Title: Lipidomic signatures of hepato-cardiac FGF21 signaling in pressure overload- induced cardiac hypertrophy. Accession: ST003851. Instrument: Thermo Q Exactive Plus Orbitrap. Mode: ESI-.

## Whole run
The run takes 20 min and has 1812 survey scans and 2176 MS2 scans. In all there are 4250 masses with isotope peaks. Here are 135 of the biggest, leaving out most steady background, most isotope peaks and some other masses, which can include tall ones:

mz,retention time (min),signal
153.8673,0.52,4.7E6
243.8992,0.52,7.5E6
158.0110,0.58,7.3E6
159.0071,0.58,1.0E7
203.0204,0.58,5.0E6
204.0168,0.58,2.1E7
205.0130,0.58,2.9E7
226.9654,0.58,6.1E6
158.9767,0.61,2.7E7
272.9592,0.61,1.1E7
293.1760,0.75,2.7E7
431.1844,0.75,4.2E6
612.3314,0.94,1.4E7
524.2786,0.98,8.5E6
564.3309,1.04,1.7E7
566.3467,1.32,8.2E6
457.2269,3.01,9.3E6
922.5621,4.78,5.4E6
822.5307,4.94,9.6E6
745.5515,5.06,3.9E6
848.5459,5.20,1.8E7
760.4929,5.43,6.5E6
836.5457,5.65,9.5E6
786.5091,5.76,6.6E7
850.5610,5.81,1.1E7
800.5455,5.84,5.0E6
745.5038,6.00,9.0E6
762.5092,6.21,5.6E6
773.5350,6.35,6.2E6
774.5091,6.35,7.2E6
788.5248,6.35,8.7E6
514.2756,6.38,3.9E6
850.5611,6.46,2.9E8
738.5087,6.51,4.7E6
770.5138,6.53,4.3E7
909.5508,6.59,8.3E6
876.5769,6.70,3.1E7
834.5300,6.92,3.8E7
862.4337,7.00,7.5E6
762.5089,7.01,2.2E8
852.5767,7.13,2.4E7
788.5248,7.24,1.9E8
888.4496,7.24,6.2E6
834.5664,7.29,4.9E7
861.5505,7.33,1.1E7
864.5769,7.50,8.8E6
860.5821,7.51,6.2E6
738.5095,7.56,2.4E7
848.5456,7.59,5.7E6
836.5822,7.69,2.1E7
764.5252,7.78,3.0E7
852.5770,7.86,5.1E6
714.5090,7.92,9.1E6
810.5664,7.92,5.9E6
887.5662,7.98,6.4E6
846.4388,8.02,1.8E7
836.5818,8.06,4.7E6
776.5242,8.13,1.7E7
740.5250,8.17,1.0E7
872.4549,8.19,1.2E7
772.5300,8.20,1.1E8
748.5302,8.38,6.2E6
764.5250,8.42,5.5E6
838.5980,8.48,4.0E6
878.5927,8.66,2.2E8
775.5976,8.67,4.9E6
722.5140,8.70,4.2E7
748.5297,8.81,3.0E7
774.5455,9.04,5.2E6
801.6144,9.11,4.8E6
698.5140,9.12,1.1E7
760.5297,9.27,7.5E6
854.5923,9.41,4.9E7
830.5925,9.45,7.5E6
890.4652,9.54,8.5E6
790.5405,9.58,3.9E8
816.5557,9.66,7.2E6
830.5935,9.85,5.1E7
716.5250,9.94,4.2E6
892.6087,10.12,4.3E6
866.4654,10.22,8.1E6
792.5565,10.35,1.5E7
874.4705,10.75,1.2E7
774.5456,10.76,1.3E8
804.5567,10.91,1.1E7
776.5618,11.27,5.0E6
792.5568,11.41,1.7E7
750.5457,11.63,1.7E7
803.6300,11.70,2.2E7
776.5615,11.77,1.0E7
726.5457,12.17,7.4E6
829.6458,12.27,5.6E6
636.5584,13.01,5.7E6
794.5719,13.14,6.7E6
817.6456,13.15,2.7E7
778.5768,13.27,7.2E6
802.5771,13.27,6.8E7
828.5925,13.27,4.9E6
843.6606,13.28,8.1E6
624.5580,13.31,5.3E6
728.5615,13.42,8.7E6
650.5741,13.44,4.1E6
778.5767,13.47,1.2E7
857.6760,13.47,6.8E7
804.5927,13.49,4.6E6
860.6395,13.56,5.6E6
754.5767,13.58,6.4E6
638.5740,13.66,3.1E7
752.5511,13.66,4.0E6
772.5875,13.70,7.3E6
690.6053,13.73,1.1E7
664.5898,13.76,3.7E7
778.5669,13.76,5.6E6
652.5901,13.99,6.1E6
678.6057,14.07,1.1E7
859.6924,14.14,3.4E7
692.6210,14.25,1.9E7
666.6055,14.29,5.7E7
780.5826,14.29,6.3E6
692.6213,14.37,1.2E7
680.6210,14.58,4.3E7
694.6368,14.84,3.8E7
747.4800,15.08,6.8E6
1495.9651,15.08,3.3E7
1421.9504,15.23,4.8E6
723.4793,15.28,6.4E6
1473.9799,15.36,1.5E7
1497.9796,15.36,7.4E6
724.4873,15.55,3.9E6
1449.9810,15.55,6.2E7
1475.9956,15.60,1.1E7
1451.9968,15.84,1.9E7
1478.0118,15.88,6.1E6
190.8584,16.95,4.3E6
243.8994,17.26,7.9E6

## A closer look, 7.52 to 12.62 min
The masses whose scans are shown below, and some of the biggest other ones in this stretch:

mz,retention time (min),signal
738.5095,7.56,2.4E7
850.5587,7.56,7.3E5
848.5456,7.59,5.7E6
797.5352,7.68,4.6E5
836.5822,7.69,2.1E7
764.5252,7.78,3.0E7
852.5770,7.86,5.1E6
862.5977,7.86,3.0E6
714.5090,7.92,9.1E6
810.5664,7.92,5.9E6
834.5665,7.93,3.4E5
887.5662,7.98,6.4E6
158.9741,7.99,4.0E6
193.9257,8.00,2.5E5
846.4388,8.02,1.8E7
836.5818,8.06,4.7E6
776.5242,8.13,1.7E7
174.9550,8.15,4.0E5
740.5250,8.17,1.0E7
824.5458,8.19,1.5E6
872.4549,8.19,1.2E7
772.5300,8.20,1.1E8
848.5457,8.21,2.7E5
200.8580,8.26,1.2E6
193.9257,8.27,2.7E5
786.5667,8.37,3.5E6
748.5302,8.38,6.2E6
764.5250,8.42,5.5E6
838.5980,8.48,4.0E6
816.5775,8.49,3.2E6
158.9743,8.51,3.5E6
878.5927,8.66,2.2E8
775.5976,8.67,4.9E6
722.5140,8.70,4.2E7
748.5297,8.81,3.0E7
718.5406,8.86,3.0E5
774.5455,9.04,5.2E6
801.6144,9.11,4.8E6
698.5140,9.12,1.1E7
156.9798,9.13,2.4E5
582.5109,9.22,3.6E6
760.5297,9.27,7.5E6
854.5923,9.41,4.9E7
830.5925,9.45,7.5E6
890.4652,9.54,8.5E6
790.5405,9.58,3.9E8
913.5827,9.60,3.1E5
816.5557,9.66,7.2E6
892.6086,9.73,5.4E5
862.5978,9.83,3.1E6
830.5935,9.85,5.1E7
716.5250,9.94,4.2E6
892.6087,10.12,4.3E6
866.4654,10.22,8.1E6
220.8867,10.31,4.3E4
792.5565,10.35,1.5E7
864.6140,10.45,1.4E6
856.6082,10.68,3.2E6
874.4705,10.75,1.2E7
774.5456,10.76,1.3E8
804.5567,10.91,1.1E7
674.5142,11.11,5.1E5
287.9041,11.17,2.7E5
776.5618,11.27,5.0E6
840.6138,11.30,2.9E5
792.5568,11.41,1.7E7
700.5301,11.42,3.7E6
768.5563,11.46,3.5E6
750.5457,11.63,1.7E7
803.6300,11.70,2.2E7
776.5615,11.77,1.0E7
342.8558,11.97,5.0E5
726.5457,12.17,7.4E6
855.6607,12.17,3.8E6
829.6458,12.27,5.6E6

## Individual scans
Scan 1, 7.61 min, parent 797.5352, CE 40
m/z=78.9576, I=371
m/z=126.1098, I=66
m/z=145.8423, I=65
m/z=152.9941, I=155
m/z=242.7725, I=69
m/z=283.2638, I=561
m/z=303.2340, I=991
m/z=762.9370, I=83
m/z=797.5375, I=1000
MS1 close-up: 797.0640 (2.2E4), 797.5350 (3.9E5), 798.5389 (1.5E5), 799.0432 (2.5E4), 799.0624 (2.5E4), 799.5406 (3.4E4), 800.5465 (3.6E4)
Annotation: Ion formula C44H78O10P-; adduct and structure open. A better scan would help confirm this.

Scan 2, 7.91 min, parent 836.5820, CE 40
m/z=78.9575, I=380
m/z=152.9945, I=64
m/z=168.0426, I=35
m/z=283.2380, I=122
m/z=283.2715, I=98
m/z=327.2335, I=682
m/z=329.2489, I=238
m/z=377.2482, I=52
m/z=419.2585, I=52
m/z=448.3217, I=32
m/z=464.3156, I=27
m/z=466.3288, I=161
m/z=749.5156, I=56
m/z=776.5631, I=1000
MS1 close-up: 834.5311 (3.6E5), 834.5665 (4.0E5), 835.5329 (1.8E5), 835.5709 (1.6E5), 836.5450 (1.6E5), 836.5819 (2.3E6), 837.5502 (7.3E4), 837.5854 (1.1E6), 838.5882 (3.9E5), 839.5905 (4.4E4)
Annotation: Ion formula C47H83NO9P-; adduct and structure open.

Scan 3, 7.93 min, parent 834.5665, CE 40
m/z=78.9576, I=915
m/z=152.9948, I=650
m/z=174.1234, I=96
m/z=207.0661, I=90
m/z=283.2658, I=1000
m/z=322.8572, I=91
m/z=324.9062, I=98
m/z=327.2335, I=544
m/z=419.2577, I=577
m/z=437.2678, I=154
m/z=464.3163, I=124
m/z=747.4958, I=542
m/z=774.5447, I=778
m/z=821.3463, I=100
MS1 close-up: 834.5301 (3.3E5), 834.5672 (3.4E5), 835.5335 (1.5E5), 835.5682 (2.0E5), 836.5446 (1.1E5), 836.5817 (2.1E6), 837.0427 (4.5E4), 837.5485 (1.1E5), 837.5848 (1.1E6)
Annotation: Ion formula C47H81NO9P-; adduct and structure open. Likely class: Glycerophospholipids.
Annotated peaks:
  152.9948 = C3H6O5P-
  207.0661 = C11H11O4-
  327.2335 = C22H31O2-
  419.2577 = C28H35O3-
  437.2678 = C21H42O7P-
  464.3163 = C30H42NO3-
  747.4958 = C43H72O8P- (loss of C4H9NO)
  774.5447 = C45H77NO7P- (loss of C2H4O2)

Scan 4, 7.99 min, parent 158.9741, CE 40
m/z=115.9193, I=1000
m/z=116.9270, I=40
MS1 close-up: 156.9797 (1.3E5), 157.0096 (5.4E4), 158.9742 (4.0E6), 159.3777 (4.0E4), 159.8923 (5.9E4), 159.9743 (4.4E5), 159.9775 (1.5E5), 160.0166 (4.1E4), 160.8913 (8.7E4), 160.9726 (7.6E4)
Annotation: Reads as inorganic or metal-containing ion.

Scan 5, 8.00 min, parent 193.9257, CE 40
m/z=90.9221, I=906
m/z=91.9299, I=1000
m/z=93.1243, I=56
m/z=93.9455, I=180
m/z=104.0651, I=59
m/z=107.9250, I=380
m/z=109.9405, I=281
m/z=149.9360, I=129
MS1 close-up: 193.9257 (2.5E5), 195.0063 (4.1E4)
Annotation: Reads as inorganic or metal-containing ion.

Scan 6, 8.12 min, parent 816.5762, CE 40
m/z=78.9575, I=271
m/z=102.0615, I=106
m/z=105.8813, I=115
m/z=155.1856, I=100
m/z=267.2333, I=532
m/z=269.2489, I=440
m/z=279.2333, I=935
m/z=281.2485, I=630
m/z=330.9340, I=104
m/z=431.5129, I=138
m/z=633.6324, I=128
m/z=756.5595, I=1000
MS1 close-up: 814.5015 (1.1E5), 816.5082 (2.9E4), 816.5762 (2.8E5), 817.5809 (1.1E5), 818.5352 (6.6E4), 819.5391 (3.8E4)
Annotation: Ion formula C44H83NO10P-; adduct and structure open. Likely class: Glycerophospholipids.
Annotated peaks:
  267.2333 = C17H31O2-
  269.2489 = C17H33O2-
  279.2333 = C18H31O2-
  281.2485 = C18H33O2-

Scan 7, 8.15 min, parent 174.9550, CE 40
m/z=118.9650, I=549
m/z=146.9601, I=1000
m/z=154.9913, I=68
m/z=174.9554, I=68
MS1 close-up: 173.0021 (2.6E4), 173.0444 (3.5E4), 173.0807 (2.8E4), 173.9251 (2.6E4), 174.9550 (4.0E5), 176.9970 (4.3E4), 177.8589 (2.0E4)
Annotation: Reads as inorganic or metal-containing ion. A better scan would help confirm this.

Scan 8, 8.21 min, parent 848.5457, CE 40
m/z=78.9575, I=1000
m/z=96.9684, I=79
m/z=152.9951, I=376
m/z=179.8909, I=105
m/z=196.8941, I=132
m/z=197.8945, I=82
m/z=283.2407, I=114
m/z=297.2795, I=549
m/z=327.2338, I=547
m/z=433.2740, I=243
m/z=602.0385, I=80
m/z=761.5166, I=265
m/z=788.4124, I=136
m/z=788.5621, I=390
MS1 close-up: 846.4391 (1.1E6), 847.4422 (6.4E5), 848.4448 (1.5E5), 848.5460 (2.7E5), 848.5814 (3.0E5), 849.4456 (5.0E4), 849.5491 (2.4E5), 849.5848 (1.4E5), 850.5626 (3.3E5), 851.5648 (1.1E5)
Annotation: Ion formula C47H79NO10P-; adduct and structure open. The spectrum may be mixed.

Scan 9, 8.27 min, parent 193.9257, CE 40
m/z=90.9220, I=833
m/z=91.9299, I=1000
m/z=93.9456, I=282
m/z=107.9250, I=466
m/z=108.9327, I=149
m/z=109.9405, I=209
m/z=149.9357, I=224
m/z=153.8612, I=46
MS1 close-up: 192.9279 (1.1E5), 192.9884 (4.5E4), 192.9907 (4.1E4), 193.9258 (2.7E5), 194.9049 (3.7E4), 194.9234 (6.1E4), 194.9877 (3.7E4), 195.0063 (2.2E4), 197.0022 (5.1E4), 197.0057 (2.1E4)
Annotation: Reads as inorganic or metal-containing ion.

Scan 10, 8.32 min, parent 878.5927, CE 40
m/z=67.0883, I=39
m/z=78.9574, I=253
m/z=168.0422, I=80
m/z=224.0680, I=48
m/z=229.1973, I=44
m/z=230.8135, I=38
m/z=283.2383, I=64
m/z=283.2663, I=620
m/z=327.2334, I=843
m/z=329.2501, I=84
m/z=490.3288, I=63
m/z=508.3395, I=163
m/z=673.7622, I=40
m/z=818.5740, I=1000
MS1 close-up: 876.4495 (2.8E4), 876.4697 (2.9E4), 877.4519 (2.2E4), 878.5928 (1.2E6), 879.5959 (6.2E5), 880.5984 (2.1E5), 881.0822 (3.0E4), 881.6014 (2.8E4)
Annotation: Ion formula C49H85NO10P-; adduct and structure open.

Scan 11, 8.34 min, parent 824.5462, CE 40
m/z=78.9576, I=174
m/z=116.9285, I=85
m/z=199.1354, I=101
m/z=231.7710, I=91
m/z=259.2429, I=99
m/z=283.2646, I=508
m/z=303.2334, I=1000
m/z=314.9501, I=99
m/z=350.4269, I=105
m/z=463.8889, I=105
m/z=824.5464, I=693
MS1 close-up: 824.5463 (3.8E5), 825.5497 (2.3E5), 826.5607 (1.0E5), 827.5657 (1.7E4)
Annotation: A weak lead: PS 39:4, C45H80NO10P, [M-H]-. A better scan would help confirm this.
Annotated peaks:
  259.2429 = C19H31-
  283.2646 = C18H35O2-
  303.2334 = C20H31O2-
  824.5464 = C45H79NO10P- precursor

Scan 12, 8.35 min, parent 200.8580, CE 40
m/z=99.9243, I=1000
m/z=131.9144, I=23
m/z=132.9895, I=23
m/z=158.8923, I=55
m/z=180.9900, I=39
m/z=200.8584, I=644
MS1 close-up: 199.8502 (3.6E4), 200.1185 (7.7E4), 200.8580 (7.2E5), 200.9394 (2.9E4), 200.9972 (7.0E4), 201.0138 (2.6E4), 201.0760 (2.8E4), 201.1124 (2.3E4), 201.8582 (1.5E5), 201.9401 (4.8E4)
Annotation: Reads as inorganic or metal-containing ion.

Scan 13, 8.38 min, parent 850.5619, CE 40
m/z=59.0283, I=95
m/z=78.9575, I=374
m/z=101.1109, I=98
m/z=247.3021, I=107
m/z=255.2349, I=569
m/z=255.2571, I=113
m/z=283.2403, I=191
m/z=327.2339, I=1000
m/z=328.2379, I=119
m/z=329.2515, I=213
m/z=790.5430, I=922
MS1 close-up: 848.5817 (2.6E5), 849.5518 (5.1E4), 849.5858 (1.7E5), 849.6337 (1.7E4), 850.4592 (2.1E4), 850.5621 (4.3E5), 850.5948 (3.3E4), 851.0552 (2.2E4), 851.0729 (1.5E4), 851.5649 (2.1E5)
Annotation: Ion formula C47H81NO10P-; adduct and structure open. A better scan would help confirm this.

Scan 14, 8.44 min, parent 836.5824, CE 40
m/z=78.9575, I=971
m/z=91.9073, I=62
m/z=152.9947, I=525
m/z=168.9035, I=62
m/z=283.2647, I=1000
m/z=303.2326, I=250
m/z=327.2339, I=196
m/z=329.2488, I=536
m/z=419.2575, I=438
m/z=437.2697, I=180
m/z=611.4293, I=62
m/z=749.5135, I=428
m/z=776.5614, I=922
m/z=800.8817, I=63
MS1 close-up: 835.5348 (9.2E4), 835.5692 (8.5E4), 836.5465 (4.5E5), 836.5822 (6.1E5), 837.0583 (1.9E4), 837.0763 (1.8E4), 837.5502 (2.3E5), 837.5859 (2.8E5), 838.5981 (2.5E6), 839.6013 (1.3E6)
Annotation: Ion formula probably C47H83NO9P-.
Annotated peaks:
  283.2647 = C18H35O2-
  303.2326 = C20H31O2-
  329.2488 = C22H33O2-
  437.2697 = C28H37O4-
  611.4293 = C31H64O9P-
  749.5135 = C43H74O8P- (loss of C4H9NO)
  776.5614 = C45H79NO7P- (loss of C2H4O2)

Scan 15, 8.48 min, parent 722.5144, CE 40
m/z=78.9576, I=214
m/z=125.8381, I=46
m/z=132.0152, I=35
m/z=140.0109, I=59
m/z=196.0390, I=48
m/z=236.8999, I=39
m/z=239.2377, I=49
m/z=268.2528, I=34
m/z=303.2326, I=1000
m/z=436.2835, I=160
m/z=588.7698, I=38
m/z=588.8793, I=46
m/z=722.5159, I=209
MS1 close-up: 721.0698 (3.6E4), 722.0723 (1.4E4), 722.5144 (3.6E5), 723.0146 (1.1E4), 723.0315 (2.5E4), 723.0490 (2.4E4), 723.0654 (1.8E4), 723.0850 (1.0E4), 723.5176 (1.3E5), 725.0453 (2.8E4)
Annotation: No confident formula. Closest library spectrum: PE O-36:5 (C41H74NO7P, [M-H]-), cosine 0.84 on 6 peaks; too weak to name it.

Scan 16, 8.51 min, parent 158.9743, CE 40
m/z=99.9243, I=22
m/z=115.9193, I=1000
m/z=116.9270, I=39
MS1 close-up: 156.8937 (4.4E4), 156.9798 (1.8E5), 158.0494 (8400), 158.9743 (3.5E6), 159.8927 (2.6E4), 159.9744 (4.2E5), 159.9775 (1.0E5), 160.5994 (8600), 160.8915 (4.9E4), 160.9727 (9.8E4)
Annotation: Reads as inorganic or metal-containing ion.

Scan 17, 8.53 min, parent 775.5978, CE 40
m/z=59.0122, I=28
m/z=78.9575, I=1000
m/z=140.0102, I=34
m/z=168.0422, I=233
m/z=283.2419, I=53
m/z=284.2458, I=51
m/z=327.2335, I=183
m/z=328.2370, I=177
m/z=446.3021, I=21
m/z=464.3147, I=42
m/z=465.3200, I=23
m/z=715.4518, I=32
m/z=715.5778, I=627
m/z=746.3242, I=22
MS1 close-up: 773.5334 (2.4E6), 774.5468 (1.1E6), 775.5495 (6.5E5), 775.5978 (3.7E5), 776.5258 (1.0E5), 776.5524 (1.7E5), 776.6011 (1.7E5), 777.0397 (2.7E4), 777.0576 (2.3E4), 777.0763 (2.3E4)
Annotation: Ion formula C42H84N2O8P-; adduct and structure open. The spectrum may be mixed.

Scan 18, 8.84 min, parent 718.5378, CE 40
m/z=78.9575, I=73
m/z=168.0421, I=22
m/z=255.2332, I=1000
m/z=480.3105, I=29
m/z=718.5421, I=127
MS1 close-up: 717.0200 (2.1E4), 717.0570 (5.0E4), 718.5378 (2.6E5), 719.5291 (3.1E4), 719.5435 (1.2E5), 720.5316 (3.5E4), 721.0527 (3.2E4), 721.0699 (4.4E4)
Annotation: Probably PE 34:0, C39H78NO8P, as [M-H]-.
Annotated peaks:
  255.2332 = C16H31O2-
  718.5421 = C39H77NO8P- precursor

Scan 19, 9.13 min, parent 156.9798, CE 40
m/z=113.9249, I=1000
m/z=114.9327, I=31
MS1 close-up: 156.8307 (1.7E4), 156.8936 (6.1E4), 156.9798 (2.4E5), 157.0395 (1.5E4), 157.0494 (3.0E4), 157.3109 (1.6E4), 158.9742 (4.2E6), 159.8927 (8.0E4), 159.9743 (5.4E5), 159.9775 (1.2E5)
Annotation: Reads as inorganic or metal-containing ion.

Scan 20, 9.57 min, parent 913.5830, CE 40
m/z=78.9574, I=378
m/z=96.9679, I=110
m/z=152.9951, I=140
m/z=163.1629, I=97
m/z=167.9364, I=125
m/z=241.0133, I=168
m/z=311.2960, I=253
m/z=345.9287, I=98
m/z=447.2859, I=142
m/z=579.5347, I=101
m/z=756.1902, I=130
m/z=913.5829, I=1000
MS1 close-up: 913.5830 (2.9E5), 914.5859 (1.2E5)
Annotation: Ion formula C49H86O13P-; adduct and structure open.

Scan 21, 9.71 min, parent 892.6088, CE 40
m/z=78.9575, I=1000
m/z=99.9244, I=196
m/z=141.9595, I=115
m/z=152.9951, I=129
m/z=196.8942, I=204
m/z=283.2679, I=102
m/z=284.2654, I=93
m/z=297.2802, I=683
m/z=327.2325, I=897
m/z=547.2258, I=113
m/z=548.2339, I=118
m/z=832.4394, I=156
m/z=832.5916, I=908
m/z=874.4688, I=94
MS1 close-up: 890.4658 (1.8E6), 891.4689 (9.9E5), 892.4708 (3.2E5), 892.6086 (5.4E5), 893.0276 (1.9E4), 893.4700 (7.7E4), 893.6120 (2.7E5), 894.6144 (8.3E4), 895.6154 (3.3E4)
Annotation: Ion formula C50H87NO10P-; adduct and structure open. A better scan would help confirm this.

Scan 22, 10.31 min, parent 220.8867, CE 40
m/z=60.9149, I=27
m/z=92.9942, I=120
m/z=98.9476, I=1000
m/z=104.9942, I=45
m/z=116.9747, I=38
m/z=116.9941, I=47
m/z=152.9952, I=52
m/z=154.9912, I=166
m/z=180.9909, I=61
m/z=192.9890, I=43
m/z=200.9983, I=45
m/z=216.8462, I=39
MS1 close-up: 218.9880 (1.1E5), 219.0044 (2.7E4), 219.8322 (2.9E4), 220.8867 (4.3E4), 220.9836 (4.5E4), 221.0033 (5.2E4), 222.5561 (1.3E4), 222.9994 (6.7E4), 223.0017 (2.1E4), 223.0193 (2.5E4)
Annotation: Reads as inorganic or metal-containing ion. The spectrum may be mixed.

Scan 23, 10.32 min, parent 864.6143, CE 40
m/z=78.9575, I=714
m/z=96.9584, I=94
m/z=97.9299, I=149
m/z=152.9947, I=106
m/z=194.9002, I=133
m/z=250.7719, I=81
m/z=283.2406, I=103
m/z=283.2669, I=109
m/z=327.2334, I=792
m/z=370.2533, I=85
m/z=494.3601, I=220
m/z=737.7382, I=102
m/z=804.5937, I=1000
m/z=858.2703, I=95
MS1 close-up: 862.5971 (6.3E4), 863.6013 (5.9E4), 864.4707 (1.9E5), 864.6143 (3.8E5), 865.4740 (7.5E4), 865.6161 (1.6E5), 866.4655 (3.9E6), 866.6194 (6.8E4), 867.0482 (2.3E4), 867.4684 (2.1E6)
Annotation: Ion formula C49H87NO9P-; adduct and structure open. A better scan would help confirm this.

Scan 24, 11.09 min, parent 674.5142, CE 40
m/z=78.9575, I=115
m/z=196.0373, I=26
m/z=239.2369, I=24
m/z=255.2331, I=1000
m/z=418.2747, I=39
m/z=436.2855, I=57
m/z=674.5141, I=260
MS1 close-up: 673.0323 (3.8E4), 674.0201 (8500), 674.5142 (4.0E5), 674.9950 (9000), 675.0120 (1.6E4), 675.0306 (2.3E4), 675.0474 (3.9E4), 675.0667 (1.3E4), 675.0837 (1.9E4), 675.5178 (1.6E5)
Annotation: Likely formula C37H74NO7P ([M-H]-, ion C37H73NO7P-). Likely class: Glycerophospholipids.
Annotated peaks:
  255.2331 = C16H31O2-
  674.5141 = C37H73NO7P- precursor

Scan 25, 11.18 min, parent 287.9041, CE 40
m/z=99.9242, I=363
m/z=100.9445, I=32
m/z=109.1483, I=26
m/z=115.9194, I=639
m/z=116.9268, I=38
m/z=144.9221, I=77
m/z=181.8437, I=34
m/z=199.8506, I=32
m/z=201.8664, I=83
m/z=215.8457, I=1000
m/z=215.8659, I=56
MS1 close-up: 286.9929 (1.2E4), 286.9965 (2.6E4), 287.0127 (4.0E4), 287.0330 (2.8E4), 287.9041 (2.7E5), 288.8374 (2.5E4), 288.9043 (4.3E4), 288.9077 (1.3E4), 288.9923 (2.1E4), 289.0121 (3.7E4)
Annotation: Reads as inorganic or metal-containing ion.

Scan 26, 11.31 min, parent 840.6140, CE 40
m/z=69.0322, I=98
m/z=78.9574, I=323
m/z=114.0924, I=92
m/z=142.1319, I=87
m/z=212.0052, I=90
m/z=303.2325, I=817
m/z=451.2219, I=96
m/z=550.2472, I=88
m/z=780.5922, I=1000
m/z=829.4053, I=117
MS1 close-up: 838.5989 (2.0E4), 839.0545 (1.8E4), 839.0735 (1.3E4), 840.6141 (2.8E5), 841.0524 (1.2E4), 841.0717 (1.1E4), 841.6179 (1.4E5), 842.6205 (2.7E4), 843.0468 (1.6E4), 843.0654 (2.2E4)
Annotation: Ion formula probably C47H87NO9P-. Likely class: Glycerophospholipids.
Annotated peaks:
  114.0924 = C6H12NO-
  303.2325 = C20H31O2-
  780.5922 = C45H83NO7P- (loss of C2H4O2)

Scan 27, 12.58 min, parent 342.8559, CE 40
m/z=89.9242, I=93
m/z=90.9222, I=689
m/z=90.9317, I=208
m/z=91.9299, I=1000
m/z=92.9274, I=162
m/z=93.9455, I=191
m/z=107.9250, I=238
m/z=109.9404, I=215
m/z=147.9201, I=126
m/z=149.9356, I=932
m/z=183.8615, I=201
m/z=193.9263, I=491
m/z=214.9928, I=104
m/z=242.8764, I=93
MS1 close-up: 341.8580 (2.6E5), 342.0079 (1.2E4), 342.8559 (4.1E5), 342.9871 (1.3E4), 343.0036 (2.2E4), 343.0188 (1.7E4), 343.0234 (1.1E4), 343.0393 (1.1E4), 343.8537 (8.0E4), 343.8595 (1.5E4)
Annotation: Reads as inorganic or metal-containing ion.

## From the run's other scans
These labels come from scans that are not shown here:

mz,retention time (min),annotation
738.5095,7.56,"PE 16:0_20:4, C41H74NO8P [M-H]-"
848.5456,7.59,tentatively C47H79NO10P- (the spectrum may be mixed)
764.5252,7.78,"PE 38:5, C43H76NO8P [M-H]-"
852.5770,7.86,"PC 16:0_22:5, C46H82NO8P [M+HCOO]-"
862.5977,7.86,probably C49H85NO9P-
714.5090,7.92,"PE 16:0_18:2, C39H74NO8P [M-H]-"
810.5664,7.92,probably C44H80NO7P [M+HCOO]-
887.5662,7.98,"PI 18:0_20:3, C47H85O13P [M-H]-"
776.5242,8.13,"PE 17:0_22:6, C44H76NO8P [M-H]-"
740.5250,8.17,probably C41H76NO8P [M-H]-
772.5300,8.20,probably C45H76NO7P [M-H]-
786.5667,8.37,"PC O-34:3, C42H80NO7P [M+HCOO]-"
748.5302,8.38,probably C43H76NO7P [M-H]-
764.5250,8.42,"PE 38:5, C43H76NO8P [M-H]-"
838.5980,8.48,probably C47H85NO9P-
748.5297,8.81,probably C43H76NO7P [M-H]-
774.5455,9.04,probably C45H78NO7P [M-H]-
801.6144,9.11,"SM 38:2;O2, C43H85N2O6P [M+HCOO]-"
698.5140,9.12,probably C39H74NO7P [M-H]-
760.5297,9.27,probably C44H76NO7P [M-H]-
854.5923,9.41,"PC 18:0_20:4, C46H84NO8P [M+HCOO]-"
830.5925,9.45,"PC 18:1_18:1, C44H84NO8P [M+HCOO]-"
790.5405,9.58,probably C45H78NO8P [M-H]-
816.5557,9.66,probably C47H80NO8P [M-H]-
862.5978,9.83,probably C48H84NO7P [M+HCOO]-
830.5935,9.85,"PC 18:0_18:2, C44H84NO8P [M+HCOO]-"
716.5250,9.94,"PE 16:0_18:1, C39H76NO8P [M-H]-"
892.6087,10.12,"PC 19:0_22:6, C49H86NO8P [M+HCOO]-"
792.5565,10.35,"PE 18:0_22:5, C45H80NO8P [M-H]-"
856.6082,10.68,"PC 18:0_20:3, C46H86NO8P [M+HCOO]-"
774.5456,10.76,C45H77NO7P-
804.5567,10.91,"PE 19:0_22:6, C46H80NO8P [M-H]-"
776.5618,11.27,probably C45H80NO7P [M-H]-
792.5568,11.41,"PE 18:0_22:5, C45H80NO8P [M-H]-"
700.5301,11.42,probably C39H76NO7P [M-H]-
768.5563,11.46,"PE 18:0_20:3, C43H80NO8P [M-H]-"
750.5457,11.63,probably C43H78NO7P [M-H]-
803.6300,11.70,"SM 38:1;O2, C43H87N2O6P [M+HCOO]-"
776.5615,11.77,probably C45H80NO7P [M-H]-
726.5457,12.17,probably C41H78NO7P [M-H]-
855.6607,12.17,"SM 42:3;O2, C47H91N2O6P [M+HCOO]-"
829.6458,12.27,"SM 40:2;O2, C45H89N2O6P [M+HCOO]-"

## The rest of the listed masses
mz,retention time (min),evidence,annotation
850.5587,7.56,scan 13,probably C47H81NO10P-
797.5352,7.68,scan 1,probably C44H78O10P-
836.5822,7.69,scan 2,probably C47H83NO9P-
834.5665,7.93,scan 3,C47H81NO9P-
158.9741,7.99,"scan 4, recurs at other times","probably an inorganic or metal-containing ion (perhaps background, or a peak's tail)"
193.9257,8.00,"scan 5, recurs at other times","probably an inorganic or metal-containing ion (perhaps background, or a peak's tail)"
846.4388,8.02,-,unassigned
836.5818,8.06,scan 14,tentatively C47H83NO9P-
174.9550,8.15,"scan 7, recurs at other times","probably an inorganic or metal-containing ion (perhaps background, or a peak's tail)"
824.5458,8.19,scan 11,"tentatively PS 39:4, C45H80NO10P [M-H]-"
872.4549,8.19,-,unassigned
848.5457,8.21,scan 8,probably C47H79NO10P- (the spectrum may be mixed)
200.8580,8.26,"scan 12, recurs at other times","probably an inorganic or metal-containing ion (perhaps background, or a peak's tail)"
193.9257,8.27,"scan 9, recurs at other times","probably an inorganic or metal-containing ion (perhaps background, or a peak's tail)"
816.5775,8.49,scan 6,C44H83NO10P-
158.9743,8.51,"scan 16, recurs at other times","probably an inorganic or metal-containing ion (perhaps background, or a peak's tail)"
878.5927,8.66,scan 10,probably C49H85NO10P-
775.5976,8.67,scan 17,probably C42H84N2O8P- (the spectrum may be mixed)
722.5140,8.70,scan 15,unassigned
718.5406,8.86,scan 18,"likely PE 34:0, C39H78NO8P [M-H]-"
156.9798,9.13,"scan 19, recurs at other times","probably an inorganic or metal-containing ion (perhaps background, or a peak's tail)"
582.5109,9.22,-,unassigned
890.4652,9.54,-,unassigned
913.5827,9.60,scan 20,probably C49H86O13P-
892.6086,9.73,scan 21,probably C50H87NO10P-
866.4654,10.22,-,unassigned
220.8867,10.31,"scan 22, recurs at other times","probably an inorganic or metal-containing ion (perhaps background, or a peak's tail)"
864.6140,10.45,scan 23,probably C49H87NO9P-
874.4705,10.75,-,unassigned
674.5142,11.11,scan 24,probably C37H74NO7P [M-H]-
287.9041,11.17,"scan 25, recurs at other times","probably an inorganic or metal-containing ion (perhaps background, or a peak's tail)"
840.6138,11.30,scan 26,tentatively C47H87NO9P-
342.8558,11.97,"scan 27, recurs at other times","probably an inorganic or metal-containing ion (perhaps background, or a peak's tail)"